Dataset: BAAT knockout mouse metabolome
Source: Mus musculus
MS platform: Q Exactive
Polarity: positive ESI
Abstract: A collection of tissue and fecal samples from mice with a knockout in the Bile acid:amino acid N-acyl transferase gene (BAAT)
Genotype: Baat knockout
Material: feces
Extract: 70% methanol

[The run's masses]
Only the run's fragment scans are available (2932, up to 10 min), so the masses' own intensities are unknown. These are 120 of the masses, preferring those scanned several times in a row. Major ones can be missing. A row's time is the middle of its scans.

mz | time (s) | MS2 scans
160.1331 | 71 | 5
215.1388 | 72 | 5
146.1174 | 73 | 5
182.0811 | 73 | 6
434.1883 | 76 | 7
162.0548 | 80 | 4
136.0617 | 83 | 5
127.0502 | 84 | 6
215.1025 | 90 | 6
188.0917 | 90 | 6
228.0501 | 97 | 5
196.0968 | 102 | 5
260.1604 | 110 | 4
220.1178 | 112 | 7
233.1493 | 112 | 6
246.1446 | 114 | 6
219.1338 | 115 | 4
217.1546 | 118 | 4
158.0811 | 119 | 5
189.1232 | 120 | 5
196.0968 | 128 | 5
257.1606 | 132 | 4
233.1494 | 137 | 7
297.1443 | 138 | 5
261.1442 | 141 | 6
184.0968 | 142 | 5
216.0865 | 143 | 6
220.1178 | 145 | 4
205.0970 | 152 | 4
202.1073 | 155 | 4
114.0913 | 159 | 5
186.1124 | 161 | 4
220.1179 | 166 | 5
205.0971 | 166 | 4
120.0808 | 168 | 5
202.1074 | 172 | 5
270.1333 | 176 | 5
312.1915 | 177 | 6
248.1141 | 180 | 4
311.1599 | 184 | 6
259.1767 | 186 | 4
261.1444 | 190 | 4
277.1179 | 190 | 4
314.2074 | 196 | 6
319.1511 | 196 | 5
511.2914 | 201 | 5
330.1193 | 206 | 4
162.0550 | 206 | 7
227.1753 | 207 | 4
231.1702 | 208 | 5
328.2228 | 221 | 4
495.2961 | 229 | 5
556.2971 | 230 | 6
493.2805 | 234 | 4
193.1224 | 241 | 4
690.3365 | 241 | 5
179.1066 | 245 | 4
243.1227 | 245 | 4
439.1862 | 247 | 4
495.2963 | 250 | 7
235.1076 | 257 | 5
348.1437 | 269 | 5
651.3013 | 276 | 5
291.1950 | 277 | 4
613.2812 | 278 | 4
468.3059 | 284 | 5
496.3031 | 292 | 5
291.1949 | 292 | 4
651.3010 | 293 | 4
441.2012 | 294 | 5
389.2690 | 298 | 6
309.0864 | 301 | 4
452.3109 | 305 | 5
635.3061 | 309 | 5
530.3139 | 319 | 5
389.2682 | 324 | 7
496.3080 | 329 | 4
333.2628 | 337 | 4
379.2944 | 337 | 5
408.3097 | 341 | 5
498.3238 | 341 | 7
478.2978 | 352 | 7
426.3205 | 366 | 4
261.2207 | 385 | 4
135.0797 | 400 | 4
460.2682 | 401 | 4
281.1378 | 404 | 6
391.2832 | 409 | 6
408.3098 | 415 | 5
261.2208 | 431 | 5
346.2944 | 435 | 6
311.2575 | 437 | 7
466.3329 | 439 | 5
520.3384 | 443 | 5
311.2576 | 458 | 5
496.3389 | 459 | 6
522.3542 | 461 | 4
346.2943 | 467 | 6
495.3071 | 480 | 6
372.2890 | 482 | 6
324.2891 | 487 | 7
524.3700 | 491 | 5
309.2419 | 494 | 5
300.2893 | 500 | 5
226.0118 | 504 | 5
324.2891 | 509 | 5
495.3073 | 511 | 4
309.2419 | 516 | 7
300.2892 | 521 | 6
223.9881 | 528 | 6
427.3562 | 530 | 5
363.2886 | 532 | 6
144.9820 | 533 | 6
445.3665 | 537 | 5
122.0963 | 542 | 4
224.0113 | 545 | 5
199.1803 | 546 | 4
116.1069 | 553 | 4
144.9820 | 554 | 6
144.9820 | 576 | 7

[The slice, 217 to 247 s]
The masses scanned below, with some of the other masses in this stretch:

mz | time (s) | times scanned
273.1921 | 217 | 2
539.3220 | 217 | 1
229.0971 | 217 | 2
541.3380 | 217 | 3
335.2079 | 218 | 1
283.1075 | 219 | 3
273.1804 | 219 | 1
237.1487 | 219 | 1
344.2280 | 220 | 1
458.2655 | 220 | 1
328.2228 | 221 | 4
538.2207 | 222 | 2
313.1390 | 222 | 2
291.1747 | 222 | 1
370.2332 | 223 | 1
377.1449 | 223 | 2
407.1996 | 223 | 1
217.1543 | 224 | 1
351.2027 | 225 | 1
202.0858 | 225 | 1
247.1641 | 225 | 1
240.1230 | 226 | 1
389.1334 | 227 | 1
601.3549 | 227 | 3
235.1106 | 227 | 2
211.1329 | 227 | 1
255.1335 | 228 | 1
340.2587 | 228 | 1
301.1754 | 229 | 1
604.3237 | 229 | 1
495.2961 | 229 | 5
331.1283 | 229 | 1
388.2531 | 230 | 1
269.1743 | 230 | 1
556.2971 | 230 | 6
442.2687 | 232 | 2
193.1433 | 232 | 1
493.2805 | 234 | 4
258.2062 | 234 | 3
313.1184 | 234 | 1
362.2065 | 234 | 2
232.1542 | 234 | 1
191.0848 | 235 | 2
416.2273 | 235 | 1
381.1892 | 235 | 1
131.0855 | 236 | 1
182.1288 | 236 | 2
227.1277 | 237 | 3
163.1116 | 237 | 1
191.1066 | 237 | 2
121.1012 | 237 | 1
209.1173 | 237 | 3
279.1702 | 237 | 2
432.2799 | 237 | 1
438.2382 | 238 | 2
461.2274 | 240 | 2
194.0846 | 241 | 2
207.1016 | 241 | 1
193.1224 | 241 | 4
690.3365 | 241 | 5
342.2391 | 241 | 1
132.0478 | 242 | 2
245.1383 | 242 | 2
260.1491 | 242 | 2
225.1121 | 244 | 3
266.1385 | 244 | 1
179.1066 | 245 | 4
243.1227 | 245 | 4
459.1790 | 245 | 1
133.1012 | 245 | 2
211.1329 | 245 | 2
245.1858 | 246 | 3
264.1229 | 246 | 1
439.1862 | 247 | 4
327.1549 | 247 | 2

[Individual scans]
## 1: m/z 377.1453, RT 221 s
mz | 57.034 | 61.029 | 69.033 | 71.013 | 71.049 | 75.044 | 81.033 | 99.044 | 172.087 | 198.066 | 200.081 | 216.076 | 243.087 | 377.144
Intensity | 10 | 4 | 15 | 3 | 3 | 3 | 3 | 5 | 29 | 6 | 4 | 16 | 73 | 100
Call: Level 2: Riboflavin | C17H20N4O6 | [M+H]+ | c1c(C)c(C)cc2c1nc1c(=O)[nH]c(=O)nc-1n2CC(O)C(O)C(O)CO. Belongs to Organoheterocyclic compounds / Pteridines and derivatives.
Peaks:
  377.144 = C17H21N4O6+ precursor
  243.087 = C12H11N4O2+ (*n1c2nc(=O)[nH]c(=O)c-2nc2cc(C)c(C)cc21)
  216.076 = C11H10N3O2+ loss of C6H11NO4
  200.081 = C11H10N3O+ loss of C6H11NO5
  198.066 = C11H8N3O+ loss of C6H13NO5
  172.087 = C10H10N3+
  99.044 = C5H7O2+
  81.033 = C5H5O+
  75.044 = C3H7O2+
  71.049 = C4H7O+
  71.013 = C3H3O2+
  69.033 = C4H5O+
  61.029 = C2H5O2+
  57.034 = C3H5O+

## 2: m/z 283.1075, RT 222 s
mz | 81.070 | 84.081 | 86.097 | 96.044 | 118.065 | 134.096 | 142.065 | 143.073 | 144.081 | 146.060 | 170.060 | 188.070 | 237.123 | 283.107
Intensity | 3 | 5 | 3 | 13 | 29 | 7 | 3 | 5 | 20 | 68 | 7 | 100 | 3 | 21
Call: Composition C16H15N2O3+; not identified further.
Structure candidates for C16H15N2O3 [M]+, most likely first:
  0.23 O=C(O)C(Cc1c[nH]c2ccccc12)[n+]1cccc(O)c1 (in silico)
  0.77 something else
Peaks:
  283.107 = C16H15N2O3+ precursor
  188.070 = C11H10NO2+ loss of C5H5NO
  170.060 = C11H8NO+ loss of C5H7NO2
  146.060 = C9H8NO+ loss of C7H7NO2
  144.081 = C10H10N+ loss of C6H5NO3
  118.065 = C8H8N+ loss of C8H7NO3
  96.044 = C5H6NO+ loss of C11H9NO2

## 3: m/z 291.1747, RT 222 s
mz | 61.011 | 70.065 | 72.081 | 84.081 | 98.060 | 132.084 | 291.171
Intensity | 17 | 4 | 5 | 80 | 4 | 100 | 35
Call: C13H27N2O3S+; most likely C13H26N2O3S as [M+H]+. No structure assigned. Likely class: Carboxylic acids and derivatives.
Peaks:
  291.171 = C13H27N2O3S+ precursor
  132.084 = C6H14NS+ loss of C7H13NO3
  98.060 = C5H8NO+ loss of C8H19NO2S
  84.081 = C5H10N+
  72.081 = C4H10N+
  70.065 = C4H8N+
  61.011 = C2H5S+

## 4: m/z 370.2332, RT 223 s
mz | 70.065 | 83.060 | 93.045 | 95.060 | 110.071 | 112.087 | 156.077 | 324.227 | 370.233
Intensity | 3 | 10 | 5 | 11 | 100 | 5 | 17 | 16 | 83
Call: Tentative composition C18H32N3O5+. Likely class: Carboxylic acids and derivatives.
Peaks:
  370.233 = C18H32N3O5+ precursor
  324.227 = C17H30N3O3+ loss of CH2O2
  156.077 = C6H10N3O2+
  112.087 = C5H10N3+
  110.071 = C5H8N3+
  95.060 = C5H7N2+
  93.045 = C5H5N2+
  83.060 = C4H7N2+

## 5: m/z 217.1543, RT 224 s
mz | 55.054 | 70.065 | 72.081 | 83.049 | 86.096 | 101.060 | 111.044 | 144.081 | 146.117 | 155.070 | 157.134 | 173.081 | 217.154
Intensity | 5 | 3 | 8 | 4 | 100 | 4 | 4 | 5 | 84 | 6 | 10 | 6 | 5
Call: C10H21N2O3+; most likely C10H20N2O3 as [M+H]+. No structure assigned.
Peaks:
  217.154 = C10H21N2O3+ precursor
  157.134 = C8H17N2O+ loss of C2H4O2
  146.117 = C7H16NO2+ loss of C3H5NO
  111.044 = C6H7O2+
  86.096 = C5H12N+ loss of C5H9NO3
  72.081 = C4H10N+ loss of C6H11NO3
  55.054 = C4H7+ loss of C6H14N2O3

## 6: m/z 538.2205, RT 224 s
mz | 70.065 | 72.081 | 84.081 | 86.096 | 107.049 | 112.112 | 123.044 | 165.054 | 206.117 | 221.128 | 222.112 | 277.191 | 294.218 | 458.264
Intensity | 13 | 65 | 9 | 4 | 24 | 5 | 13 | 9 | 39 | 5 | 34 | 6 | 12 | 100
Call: C25H36N3O8S+; most likely C25H35N3O8S as [M+H]+. No structure assigned.
Peaks:
  458.264 = C25H36N3O5+ loss of SO3
  294.218 = C16H28N3O2+
  277.191 = C16H25N2O2+
  222.112 = C12H16NO3+
  221.128 = C12H17N2O2+
  206.117 = C12H16NO2+
  165.054 = C9H9O3+
  123.044 = C7H7O2+
  112.112 = C7H14N+
  107.049 = C7H7O+
  86.096 = C5H12N+
  84.081 = C5H10N+
  72.081 = C4H10N+
  70.065 = C4H8N+

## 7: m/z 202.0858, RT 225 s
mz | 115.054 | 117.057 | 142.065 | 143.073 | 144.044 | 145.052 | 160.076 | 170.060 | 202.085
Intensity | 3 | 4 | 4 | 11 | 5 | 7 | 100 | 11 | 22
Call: Composition C12H12NO2+; not identified further. Likely class: Indoles and derivatives.
Peaks:
  202.085 = C12H12NO2+ precursor
  170.060 = C11H8NO+ loss of CH4O
  160.076 = C10H10NO+ loss of C2H2O
  144.044 = C9H6NO+ loss of C3H6O
  143.073 = C10H9N+•
  142.065 = C10H8N+ loss of C2H4O2

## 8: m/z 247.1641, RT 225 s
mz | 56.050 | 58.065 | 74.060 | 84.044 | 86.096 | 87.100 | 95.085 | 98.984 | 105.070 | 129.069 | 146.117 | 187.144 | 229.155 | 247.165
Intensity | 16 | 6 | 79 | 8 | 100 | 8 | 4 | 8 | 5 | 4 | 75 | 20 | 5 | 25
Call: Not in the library, but it fragments like Thr-Ile (CCC(C)C(NC(=O)C(N)C(C)O)C(=O)O) offset by +14.0157 = +CH2. (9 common, 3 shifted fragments) Formula C11H22N2O4, [M+H]+. Reads as one more CH2 (methylated form or homolog). Treat the relationship as a lead only.
Peaks:
  247.165 = C11H23N2O4+ precursor
  229.155 = C11H21N2O3+ loss of H2O
  187.144 = C9H19N2O2+ loss of C2H4O2
  146.117 = C7H16NO2+ loss of C4H7NO2
  86.096 = C5H12N+ loss of C6H11NO4
  84.044 = C4H6NO+ loss of C7H17NO3
  74.060 = C3H8NO+ loss of C8H15NO3
  58.065 = C3H8N+ loss of C8H15NO4
  56.050 = C3H6N+ loss of C8H17NO4

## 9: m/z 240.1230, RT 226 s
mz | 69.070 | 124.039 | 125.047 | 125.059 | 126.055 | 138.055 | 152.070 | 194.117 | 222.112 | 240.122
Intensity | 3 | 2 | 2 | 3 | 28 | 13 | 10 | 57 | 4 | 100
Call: C12H18NO4+; most likely C12H17NO4 as [M+H]+. No structure assigned. Likely class: Carboxylic acids and derivatives.
Structure candidates for C12H17NO4 [M+H]+, most likely first:
  0.14 Cc1c(O)c(=O)ccn1C(CC(C)C)C(=O)O
  0.10 Cc1cc(O)cc(=O)n1C(CC(C)C)C(=O)O
  0.04 CCC(C)C(C(=O)O)n1ccc(=O)c(O)c1C
  0.72 something else
Peaks:
  240.122 = C12H18NO4+ precursor
  222.112 = C12H16NO3+ loss of H2O
  194.117 = C11H16NO2+ loss of CH2O2
  152.070 = C8H10NO2+ loss of C4H8O2
  138.055 = C7H8NO2+ loss of C5H10O2
  126.055 = C6H8NO2+ loss of C6H10O2
  125.059 = C7H9O2+ loss of C5H9NO2
  69.070 = C5H9+ loss of C7H9NO4

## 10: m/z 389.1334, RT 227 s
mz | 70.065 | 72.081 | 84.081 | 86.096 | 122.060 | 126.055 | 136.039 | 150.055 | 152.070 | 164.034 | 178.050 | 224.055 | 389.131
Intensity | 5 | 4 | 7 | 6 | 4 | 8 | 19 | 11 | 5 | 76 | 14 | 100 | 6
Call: C19H21N2O7+; most likely C19H20N2O7 as [M+H]+. No structure assigned. Likely class: Carboxylic acids and derivatives.
Peaks:
  389.131 = C19H21N2O7+ precursor
  224.055 = C10H10NO5+ loss of C9H11NO2
  178.050 = C9H8NO3+
  164.034 = C8H6NO3+
  152.070 = C8H10NO2+
  150.055 = C8H8NO2+
  136.039 = C7H6NO2+
  126.055 = C6H8NO2+
  122.060 = C7H8NO+
  86.096 = C5H12N+
  84.081 = C5H10N+
  72.081 = C4H10N+
  70.065 = C4H8N+

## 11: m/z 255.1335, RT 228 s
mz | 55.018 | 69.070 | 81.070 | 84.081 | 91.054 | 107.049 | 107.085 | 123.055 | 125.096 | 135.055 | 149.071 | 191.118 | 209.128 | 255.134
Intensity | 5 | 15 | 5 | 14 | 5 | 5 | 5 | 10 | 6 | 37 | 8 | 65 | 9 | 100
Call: Composition C12H19N2O4+; not identified further.
Peaks:
  255.134 = C12H19N2O4+ precursor
  209.128 = C11H17N2O2+ loss of CH2O2
  191.118 = C11H15N2O+ loss of CH2O2 + H2O
  149.071 = C8H9N2O+ loss of C4H10O3
  135.055 = C7H7N2O+ loss of C5H12O3
  125.096 = C8H13O+ loss of C4H6N2O3
  123.055 = C6H7N2O+ loss of C6H12O3
  107.085 = C8H11+ loss of C4H8N2O4
  107.049 = C7H7O+ loss of C5H12N2O3
  91.054 = C7H7+ loss of C5H12N2O4
  84.081 = C5H10N+ loss of C7H9NO4
  81.070 = C6H9+ loss of C6H10N2O4
  69.070 = C5H9+ loss of C7H10N2O4
  55.018 = C3H3O+

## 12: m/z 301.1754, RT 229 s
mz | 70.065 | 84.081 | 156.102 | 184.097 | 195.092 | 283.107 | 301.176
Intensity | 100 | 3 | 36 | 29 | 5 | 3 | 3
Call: C14H25N2O5+; most likely C14H24N2O5 as [M+H]+. No structure assigned. Likely class: Carboxylic acids and derivatives.
Structure candidates for C14H24N2O5 [M+H]+, most likely first:
  0.13 CC(O)CC(=O)N1CCCC1C(=O)NC(C(=O)O)C(C)C (in silico)
  0.87 something else
Peaks:
  301.176 = C14H25N2O5+ precursor
  184.097 = C9H14NO3+ loss of C5H11NO2
  156.102 = C8H14NO2+ loss of C6H11NO3
  70.065 = C4H8N+

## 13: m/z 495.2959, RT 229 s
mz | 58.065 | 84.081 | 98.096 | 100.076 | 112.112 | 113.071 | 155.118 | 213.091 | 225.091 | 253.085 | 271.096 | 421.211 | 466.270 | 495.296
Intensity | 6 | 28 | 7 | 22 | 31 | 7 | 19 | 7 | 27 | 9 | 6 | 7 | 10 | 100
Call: C28H39N4O4+; most likely C28H38N4O4 as [M+H]+. No structure assigned. Likely class: Macrolactams.
Structure candidates for C28H38N4O4 [M+H]+, most likely first:
  0.17 O=C1CC2NCCCNCCCCN(CCCN1)C(=O)CCc1ccc(O)c(c1)Oc1ccc2cc1 (in silico)
  0.03 O=C1CC2NCCCNCCCCN(CCCN1)C(=O)C(Cc1ccc(O)cc1)c1cc2ccc1O (in silico)
  0.80 something else
Peaks:
  495.296 = C28H39N4O4+ precursor
  466.270 = C27H36N3O4+ loss of CH3N
  421.211 = C25H29N2O4+ loss of C3H10N2
  271.096 = C16H15O4+
  253.085 = C16H13O3+
  225.091 = C15H13O2+
  213.091 = C14H13O2+
  155.118 = C8H15N2O+
  113.071 = C5H9N2O+
  112.112 = C7H14N+
  100.076 = C5H10NO+
  98.096 = C6H12N+
  84.081 = C5H10N+
  58.065 = C3H8N+

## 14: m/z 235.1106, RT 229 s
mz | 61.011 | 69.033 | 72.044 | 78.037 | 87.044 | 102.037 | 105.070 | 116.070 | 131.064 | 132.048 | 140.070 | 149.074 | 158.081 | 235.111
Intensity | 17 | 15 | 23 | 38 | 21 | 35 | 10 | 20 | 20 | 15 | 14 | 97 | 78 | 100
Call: C9H19N2O3S+; most likely C9H18N2O3S as [M+H]+. No structure assigned.
Structure candidates for C9H18N2O3S [M+H]+, most likely first:
  0.13 CC(O)CC(=O)NCCC(=O)NCCS (in silico)
  0.87 something else
Peaks:
  235.111 = C9H19N2O3S+ precursor
  158.081 = C7H12NO3+ loss of C2H7NS
  149.074 = C5H13N2OS+ loss of C4H6O2
  140.070 = C7H10NO2+
  132.048 = C5H10NOS+ loss of C4H9NO2
  131.064 = C5H11N2S+ loss of C4H8O3
  116.070 = C5H10NO2+ loss of C4H9NOS
  105.070 = C8H9+
  102.037 = C4H8NS+ loss of C5H11NO3
  87.044 = C4H7O2+ loss of C5H12N2OS
  78.037 = C2H8NS+ loss of C7H11NO3
  72.044 = C3H6NO+ loss of C6H13NO2S
  69.033 = C4H5O+ loss of C5H14N2O2S
  61.011 = C2H5S+ loss of C7H14N2O3

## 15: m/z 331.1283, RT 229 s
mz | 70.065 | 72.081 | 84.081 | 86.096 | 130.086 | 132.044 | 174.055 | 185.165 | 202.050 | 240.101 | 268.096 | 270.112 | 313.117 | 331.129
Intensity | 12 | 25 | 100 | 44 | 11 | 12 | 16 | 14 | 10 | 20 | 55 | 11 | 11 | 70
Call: Tentative composition C17H19N2O5+. This ion alone may not settle the call.
Peaks:
  331.129 = C17H19N2O5+ precursor
  313.117 = C17H17N2O4+ loss of H2O
  270.112 = C16H16NO3+ loss of CH3NO2
  268.096 = C16H14NO3+ loss of CH5NO2
  240.101 = C15H14NO2+ loss of C2H5NO3
  202.050 = C11H8NO3+ loss of C6H11NO2
  174.055 = C10H8NO2+ loss of C7H11NO3
  132.044 = C8H6NO+ loss of C9H13NO4
  130.086 = C6H12NO2+
  86.096 = C5H12N+
  84.081 = C5H10N+
  72.081 = C4H10N+
  70.065 = C4H8N+

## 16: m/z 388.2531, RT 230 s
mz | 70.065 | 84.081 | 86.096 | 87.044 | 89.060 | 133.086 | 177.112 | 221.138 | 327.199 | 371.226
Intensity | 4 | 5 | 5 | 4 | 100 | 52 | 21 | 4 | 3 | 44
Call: Best structure, with high confidence: Octaethylene glycol, OCCOCCOCCOCCOCCOCCOCCOCCO (C16H34O9, [M+NH4]+). Likely class: Organooxygen compounds.
Structure candidates for C16H34O9 [M+NH4]+, most likely first:
  0.90 Octaethylene glycol, OCCOCCOCCOCCOCCOCCOCCOCCO
  0.10 something else
Peaks:
  371.226 = C16H35O9+ loss of NH3
  177.112 = C8H17O4+ (*CCOCCOCCOCCO)
  133.086 = C6H13O3+ (*CCOCCOCCO)
  89.060 = C4H9O2+ (*CCOCCO)

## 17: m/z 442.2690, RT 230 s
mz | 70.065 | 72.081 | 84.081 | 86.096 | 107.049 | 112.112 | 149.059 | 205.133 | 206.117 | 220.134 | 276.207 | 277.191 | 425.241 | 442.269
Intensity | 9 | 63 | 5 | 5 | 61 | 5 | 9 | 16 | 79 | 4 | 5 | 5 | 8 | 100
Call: C25H36N3O4+; most likely C25H35N3O4 as [M+H]+. No structure assigned. Likely class: Phenols.
Structure candidates for C25H35N3O4 [M+H]+, most likely first:
  0.17 NCCCCN(CCCNC(=O)CCc1ccc(O)cc1)C(=O)CCc1ccc(O)cc1 (in silico)
  0.03 O=C(CCc1ccc(O)cc1)NCCCCNCCCNC(=O)CCc1ccc(O)cc1 (in silico)
  0.80 something else
Peaks:
  442.269 = C25H36N3O4+ precursor
  425.241 = C25H33N2O4+ loss of NH3
  277.191 = C16H25N2O2+ loss of C9H11NO2
  276.207 = C16H26N3O+ loss of C9H10O3
  220.134 = C13H18NO2+
  206.117 = C12H16NO2+
  205.133 = C12H17N2O+
  149.059 = C9H9O2+
  112.112 = C7H14N+
  107.049 = C7H7O+
  86.096 = C5H12N+
  84.081 = C5H10N+
  72.081 = C4H10N+
  70.065 = C4H8N+

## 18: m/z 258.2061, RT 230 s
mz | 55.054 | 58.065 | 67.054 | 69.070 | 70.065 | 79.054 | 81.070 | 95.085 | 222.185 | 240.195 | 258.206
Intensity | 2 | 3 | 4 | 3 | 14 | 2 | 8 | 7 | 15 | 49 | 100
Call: C14H28NO3+; most likely C14H27NO3 as [M+H]+. No structure assigned. Likely class: Fatty Acyls.
Structure candidates for C14H27NO3 [M+H]+, most likely first:
  0.46 CC1NC(CCCCCCCC(=O)O)CCC1O
  0.54 something else
Peaks:
  258.206 = C14H28NO3+ precursor
  240.195 = C14H26NO2+ loss of H2O
  222.185 = C14H24NO+ loss of 2 H2O
  95.085 = C7H11+ loss of C7H17NO3
  81.070 = C6H9+ loss of C8H19NO3
  70.065 = C4H8N+ loss of C10H20O3
  69.070 = C5H9+ loss of C9H19NO3
  67.054 = C5H7+ loss of C9H21NO3
  58.065 = C3H8N+
  55.054 = C4H7+

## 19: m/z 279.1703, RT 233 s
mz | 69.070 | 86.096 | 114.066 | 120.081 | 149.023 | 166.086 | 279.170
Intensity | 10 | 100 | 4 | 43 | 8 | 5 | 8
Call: C15H22N2O3, seen as [M+H]+. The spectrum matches H-Leu-Phe-OH, CC(C)CC(N)C(=O)NC(Cc1ccccc1)C(=O)O (MSI level 2). Regioisomers cannot be ruled out by MS2.
Peaks:
  279.170 = C15H23N2O3+ precursor
  166.086 = C9H12NO2+ loss of C6H11NO
  149.023 = C8H5O3+ loss of C7H18N2
  120.081 = C8H10N+ loss of C7H13NO3
  86.096 = C5H12N+ loss of C10H11NO3
  69.070 = C5H9+

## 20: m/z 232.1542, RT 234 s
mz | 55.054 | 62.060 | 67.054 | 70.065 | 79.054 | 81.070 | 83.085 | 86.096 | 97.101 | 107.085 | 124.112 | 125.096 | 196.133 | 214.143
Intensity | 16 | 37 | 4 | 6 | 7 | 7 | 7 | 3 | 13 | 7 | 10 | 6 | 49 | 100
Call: Composition C11H22NO4+; not identified further. Likely class: Hydroxy acids and derivatives.
Peaks:
  214.143 = C11H20NO3+ loss of H2O
  196.133 = C11H18NO2+ loss of 2 H2O
  125.096 = C8H13O+ loss of C3H9NO3
  124.112 = C8H14N+ loss of C3H8O4
  107.085 = C8H11+
  97.101 = C7H13+ loss of C4H9NO4
  83.085 = C6H11+ loss of C5H11NO4
  81.070 = C6H9+ loss of C5H13NO4
  79.054 = C6H7+
  70.065 = C4H8N+ loss of C7H14O4
  62.060 = C2H8NO+ loss of C9H14O3
  55.054 = C4H7+ loss of C7H15NO4

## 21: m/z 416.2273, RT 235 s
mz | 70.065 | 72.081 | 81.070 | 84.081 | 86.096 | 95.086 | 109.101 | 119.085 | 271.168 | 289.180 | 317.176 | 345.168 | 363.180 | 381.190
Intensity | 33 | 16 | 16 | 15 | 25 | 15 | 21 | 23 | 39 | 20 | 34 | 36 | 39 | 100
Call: Composition C20H34NO8+; not identified further. Likely class: Carboxylic acids and derivatives.
Peaks:
  381.190 = C20H29O7+ loss of H2O + NH3
  363.180 = C20H27O6+ loss of 2 H2O + NH3
  345.168 = C20H25O5+
  289.180 = C18H25O3+
  271.168 = C18H23O2+
  119.085 = C9H11+
  109.101 = C8H13+
  95.086 = C7H11+
  81.070 = C6H9+

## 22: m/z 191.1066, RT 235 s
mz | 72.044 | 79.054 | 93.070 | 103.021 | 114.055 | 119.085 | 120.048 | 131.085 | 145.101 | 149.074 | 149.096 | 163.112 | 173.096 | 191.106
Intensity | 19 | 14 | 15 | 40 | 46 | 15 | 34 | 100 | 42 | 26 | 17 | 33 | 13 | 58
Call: Composition C12H15O2+; not identified further. May be an in-source fragment.
Peaks:
  191.106 = C12H15O2+ precursor
  173.096 = C12H13O+ loss of H2O
  163.112 = C11H15O+ loss of CO
  149.096 = C10H13O+ loss of C2H2O
  145.101 = C11H13+ loss of CH2O2
  131.085 = C10H11+ loss of C2H4O2
  119.085 = C9H11+ loss of C3H4O2
  93.070 = C7H9+ loss of C5H6O2
  79.054 = C6H7+ loss of C6H8O2

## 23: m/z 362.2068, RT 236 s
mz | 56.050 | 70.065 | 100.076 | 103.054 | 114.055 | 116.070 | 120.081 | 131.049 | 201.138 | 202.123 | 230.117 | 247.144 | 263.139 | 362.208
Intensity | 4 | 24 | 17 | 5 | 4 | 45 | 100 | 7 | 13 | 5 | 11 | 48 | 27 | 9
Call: C19H28N3O4+; most likely C19H27N3O4 as [M+H]+. No structure assigned. Likely class: Carboxylic acids and derivatives.
Structure candidates for C19H27N3O4 [M+H]+, most likely first:
  0.17 NCCCCC(=O)NC(Cc1ccccc1)C(=O)N1CCCC1C(=O)O (in silico)
  0.04 Val-Phe-Pro, CC(C)C(N)C(=O)NC(Cc1ccccc1)C(=O)N1CCCC1C(=O)O
  0.79 something else
Peaks:
  362.208 = C19H28N3O4+ precursor
  263.139 = C14H19N2O3+ loss of C5H9NO
  247.144 = C14H19N2O2+ loss of C5H9NO2
  230.117 = C14H16NO2+ loss of C5H12N2O2
  202.123 = C13H16NO+ loss of C6H12N2O3
  201.138 = C13H17N2+ loss of C6H11NO4
  131.049 = C9H7O+
  120.081 = C8H10N+
  116.070 = C5H10NO2+
  103.054 = C8H7+
  100.076 = C5H10NO+
  70.065 = C4H8N+
  56.050 = C3H6N+

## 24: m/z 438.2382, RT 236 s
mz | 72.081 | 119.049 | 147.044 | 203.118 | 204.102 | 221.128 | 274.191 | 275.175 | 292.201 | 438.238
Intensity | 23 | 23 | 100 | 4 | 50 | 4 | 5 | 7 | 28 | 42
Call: Formula C25H31N3O4, ion [M+H]+. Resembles Dicoumaroyl Spermidine (Oc1ccc(C=CC(=O)NCCCCNCCCNC(=O)C=Cc2ccc(O)cc2)cc1) but not peak for peak; possibly an isomer. Class: Benzene and substituted derivatives.
Peaks:
  438.238 = C25H32N3O4+ precursor
  292.201 = C16H26N3O2+ loss of C9H6O2
  275.175 = C16H23N2O2+ loss of C9H9NO2
  274.191 = C16H24N3O+ loss of C9H8O3
  221.128 = C12H17N2O2+
  204.102 = C12H14NO2+
  203.118 = C12H15N2O+
  147.044 = C9H7O2+
  119.049 = C8H7O+
  72.081 = C4H10N+

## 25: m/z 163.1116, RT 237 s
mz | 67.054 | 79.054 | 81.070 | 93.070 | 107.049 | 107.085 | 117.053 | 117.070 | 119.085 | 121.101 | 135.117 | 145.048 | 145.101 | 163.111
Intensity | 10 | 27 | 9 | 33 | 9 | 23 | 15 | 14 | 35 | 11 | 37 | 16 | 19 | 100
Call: Composition C11H15O+; not identified further.
Peaks:
  163.111 = C11H15O+ precursor
  145.101 = C11H13+ loss of H2O
  135.117 = C10H15+ loss of CO
  121.101 = C9H13+ loss of C2H2O
  119.085 = C9H11+ loss of C2H4O
  117.070 = C9H9+ loss of C2H6O
  107.085 = C8H11+ loss of C3H4O
  107.049 = C7H7O+ loss of C4H8
  93.070 = C7H9+ loss of C4H6O
  81.070 = C6H9+ loss of C5H6O
  79.054 = C6H7+ loss of C5H8O
  67.054 = C5H7+ loss of C6H8O

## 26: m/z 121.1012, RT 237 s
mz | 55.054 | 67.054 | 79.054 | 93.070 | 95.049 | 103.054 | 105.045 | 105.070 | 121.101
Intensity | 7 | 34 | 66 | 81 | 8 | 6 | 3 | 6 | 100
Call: Composition C9H13+; not identified further.
Peaks:
  121.101 = C9H13+ precursor
  105.070 = C8H9+ loss of CH4
  93.070 = C7H9+ loss of C2H4
  79.054 = C6H7+ loss of C3H6
  67.054 = C5H7+ loss of C4H6
  55.054 = C4H7+ loss of C5H6

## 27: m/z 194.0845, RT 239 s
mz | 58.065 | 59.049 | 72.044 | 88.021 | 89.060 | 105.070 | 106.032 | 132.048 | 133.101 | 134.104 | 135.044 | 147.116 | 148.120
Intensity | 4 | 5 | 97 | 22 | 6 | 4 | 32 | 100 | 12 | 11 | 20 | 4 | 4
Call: C7H16NO3S+; most likely C7H15NO3S as [M+H]+. No structure assigned.
Structure candidates for C7H15NO3S [M+H]+, most likely first:
  0.10 CN(C)C(=S)OCCOCCO (in silico)
  0.03 CC(OCCO)SC(=O)N(C)C (in silico)
  0.87 something else
Peaks:
  132.048 = C5H10NOS+ loss of C2H6O2
  106.032 = C3H8NOS+ loss of C4H8O2
  89.060 = C4H9O2+ loss of C3H7NOS
  88.021 = C3H6NS+ loss of C4H10O3
  72.044 = C3H6NO+ loss of C4H10O2S
  59.049 = C3H7O+ loss of C4H9NO2S
  58.065 = C3H8N+ loss of C4H8O3S

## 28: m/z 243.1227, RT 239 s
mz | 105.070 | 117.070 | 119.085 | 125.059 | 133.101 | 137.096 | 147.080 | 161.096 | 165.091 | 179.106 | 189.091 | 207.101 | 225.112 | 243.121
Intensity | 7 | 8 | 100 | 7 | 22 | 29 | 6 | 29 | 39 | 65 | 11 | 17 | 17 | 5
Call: Composition C12H19O5+; not identified further.
Peaks:
  243.121 = C12H19O5+ precursor
  225.112 = C12H17O4+ loss of H2O
  207.101 = C12H15O3+ loss of 2 H2O
  189.091 = C12H13O2+ loss of 3 H2O
  179.106 = C11H15O2+ loss of CH2O2 + H2O
  165.091 = C10H13O2+ loss of C2H6O3
  161.096 = C11H13O+
  147.080 = C10H11O+
  137.096 = C9H13O+ loss of C3H6O4
  133.101 = C10H13+ loss of C2H6O5
  125.059 = C7H9O2+ loss of C5H10O3
  119.085 = C9H11+ loss of C3H8O5
  117.070 = C9H9+
  105.070 = C8H9+ loss of C4H10O5

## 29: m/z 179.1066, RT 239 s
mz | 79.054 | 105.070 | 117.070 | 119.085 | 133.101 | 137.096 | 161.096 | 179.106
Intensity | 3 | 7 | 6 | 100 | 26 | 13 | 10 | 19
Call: Composition C11H15O2+; not identified further.
Peaks:
  179.106 = C11H15O2+ precursor
  161.096 = C11H13O+ loss of H2O
  137.096 = C9H13O+ loss of C2H2O
  133.101 = C10H13+ loss of CH2O2
  119.085 = C9H11+ loss of C2H4O2
  117.070 = C9H9+ loss of C2H6O2
  105.070 = C8H9+ loss of C3H6O2

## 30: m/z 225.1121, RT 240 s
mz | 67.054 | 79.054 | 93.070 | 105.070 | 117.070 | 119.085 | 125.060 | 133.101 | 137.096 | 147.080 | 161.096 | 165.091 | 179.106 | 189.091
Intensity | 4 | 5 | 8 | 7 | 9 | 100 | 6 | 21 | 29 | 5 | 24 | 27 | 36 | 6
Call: Composition C12H17O4+; not identified further.
Peaks:
  189.091 = C12H13O2+ loss of 2 H2O
  179.106 = C11H15O2+ loss of CH2O2
  165.091 = C10H13O2+ loss of C2H4O2
  161.096 = C11H13O+ loss of CH2O2 + H2O
  147.080 = C10H11O+ loss of C2H6O3
  137.096 = C9H13O+ loss of C3H4O3
  133.101 = C10H13+ loss of C2H4O4
  125.060 = C7H9O2+ loss of C5H8O2
  119.085 = C9H11+ loss of C3H6O4
  117.070 = C9H9+ loss of C3H8O4
  105.070 = C8H9+ loss of C4H8O4
  93.070 = C7H9+ loss of C5H8O4
  79.054 = C6H7+ loss of C6H10O4
  67.054 = C5H7+ loss of C7H10O4

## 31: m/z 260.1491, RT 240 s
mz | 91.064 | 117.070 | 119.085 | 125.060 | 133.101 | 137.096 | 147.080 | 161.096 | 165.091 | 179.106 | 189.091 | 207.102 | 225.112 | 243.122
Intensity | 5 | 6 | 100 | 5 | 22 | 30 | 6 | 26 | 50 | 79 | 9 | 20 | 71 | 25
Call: Composition C12H22NO5+; not identified further.
Peaks:
  243.122 = C12H19O5+ loss of NH3
  225.112 = C12H17O4+ loss of H2O + NH3
  207.102 = C12H15O3+ loss of 2 H2O + NH3
  189.091 = C12H13O2+
  179.106 = C11H15O2+
  165.091 = C10H13O2+
  161.096 = C11H13O+
  147.080 = C10H11O+
  137.096 = C9H13O+ loss of C3H9NO4
  133.101 = C10H13+
  125.060 = C7H9O2+ loss of C5H13NO3
  119.085 = C9H11+
  117.070 = C9H9+

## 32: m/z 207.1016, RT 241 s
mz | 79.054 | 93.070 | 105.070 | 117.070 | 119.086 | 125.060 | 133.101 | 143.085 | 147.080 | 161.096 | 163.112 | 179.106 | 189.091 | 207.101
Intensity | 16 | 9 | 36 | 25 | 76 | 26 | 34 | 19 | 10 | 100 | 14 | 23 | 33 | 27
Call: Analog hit: 2-Methyl-3-methoxy-4-phenylbutyric acid | COC(Cc1ccccc1)C(C)C(=O)O | [M+H]+ | delta -2.0157 | -H2. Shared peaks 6, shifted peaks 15. Likely C12H14O3, observed as [M+H]+. The formula is firmer than the structure.
Peaks:
  207.101 = C12H15O3+ precursor
  189.091 = C12H13O2+ loss of H2O
  179.106 = C11H15O2+ loss of CO
  163.112 = C11H15O+ loss of CO2
  161.096 = C11H13O+ loss of CH2O2
  147.080 = C10H11O+ loss of C2H4O2
  143.085 = C11H11+ loss of CH2O2 + H2O
  133.101 = C10H13+ loss of C2H2O3
  119.086 = C9H11+ loss of C3H4O3
  117.070 = C9H9+ loss of C3H6O3
  105.070 = C8H9+ loss of C4H6O3
  93.070 = C7H9+ loss of C5H6O3
  79.054 = C6H7+ loss of C6H8O3

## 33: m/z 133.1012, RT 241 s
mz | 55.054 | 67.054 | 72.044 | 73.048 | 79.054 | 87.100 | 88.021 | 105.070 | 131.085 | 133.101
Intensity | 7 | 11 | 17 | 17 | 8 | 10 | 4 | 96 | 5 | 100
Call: Composition C10H13+; not identified further. May be an in-source fragment.
Peaks:
  133.101 = C10H13+ precursor
  105.070 = C8H9+ loss of C2H4
  79.054 = C6H7+ loss of C4H6
  67.054 = C5H7+ loss of C5H6
  55.054 = C4H7+ loss of C6H6

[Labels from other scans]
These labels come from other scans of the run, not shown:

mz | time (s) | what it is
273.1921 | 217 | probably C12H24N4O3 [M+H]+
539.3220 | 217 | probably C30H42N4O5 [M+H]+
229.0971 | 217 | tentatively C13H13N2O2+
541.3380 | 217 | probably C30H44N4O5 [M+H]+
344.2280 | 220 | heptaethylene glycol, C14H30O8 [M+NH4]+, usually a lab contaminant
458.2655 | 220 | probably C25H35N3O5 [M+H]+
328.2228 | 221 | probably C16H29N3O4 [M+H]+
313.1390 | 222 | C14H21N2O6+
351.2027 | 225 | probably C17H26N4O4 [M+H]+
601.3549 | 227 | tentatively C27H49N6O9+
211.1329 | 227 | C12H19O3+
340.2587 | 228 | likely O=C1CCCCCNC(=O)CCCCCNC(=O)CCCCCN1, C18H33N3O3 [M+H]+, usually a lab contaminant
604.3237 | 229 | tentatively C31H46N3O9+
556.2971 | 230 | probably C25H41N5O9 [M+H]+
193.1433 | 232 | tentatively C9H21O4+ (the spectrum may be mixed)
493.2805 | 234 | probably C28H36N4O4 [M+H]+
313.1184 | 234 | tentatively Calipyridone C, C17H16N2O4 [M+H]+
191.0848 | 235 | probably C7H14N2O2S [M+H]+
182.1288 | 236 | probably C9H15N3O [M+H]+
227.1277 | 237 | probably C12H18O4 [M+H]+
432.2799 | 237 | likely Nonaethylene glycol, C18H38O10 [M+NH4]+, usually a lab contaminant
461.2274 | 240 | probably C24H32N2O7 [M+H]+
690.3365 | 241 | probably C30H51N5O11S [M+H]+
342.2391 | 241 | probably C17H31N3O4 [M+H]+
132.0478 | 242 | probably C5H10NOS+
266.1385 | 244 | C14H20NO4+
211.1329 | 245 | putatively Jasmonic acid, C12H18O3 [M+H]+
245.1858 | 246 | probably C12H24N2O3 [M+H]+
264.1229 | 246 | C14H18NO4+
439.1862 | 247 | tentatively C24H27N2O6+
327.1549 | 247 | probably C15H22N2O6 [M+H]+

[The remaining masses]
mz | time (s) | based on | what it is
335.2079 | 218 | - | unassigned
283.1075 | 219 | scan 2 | C16H15N2O3+
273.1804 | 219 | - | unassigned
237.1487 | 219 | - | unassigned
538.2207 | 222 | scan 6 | probably C25H35N3O8S [M+H]+
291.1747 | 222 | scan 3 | probably C13H26N2O3S [M+H]+
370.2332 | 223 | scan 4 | tentatively C18H32N3O5+
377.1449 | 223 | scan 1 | putatively Riboflavin, C17H20N4O6 [M+H]+
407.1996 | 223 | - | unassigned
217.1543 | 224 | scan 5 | probably C10H20N2O3 [M+H]+
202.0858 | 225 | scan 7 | C12H12NO2+
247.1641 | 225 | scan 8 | probably C11H22N2O4 [M+H]+
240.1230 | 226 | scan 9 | probably C12H17NO4 [M+H]+
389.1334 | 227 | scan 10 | probably C19H20N2O7 [M+H]+
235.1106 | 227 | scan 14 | probably C9H18N2O3S [M+H]+
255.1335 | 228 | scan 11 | C12H19N2O4+
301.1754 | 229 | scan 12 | probably C14H24N2O5 [M+H]+
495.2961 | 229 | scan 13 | probably C28H38N4O4 [M+H]+
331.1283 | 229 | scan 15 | tentatively C17H19N2O5+
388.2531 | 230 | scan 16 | Octaethylene glycol, C16H34O9 [M+NH4]+, usually a lab contaminant
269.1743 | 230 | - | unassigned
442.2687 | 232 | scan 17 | probably C25H35N3O4 [M+H]+
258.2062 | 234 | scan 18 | probably C14H27NO3 [M+H]+
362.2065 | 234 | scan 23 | probably C19H27N3O4 [M+H]+
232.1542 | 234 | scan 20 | C11H22NO4+
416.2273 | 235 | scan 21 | C20H34NO8+
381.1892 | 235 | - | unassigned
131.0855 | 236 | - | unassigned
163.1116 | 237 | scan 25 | C11H15O+
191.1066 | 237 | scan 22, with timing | probably [M+H-2H2O]+ of the molecule that gives 227.1277 (C12H18O4)
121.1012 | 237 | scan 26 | C9H13+
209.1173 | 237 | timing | probably [M+H-H2O]+ of the molecule that gives 227.1277 (C12H18O4)
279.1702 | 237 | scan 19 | putatively H-Leu-Phe-OH or an isomer, C15H22N2O3 [M+H]+
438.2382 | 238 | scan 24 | tentatively Dicoumaroyl Spermidine or an isomer, C25H31N3O4 [M+H]+
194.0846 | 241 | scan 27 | probably C7H15NO3S [M+H]+
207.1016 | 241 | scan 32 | probably C12H14O3 [M+H]+
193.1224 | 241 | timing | probably [M+H-H2O]+ of the molecule that gives 211.1329 (putatively Jasmonic acid)
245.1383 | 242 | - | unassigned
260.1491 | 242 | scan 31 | C12H22NO5+
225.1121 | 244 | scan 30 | C12H17O4+
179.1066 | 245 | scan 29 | C11H15O2+
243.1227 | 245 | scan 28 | C12H19O5+
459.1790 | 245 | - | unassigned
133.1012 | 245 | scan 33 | C10H13+

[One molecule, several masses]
- At 237 s, 3 masses probably come from one molecule, C12H18O4: 227.1277 [M+H]+, 209.1173 [M+H-H2O]+ and 191.1066 [M+H-2H2O]+.
- At 245 s, 2 masses probably come from one molecule, putatively Jasmonic acid (C12H18O3): 211.1329 [M+H]+ and 193.1224 [M+H-H2O]+.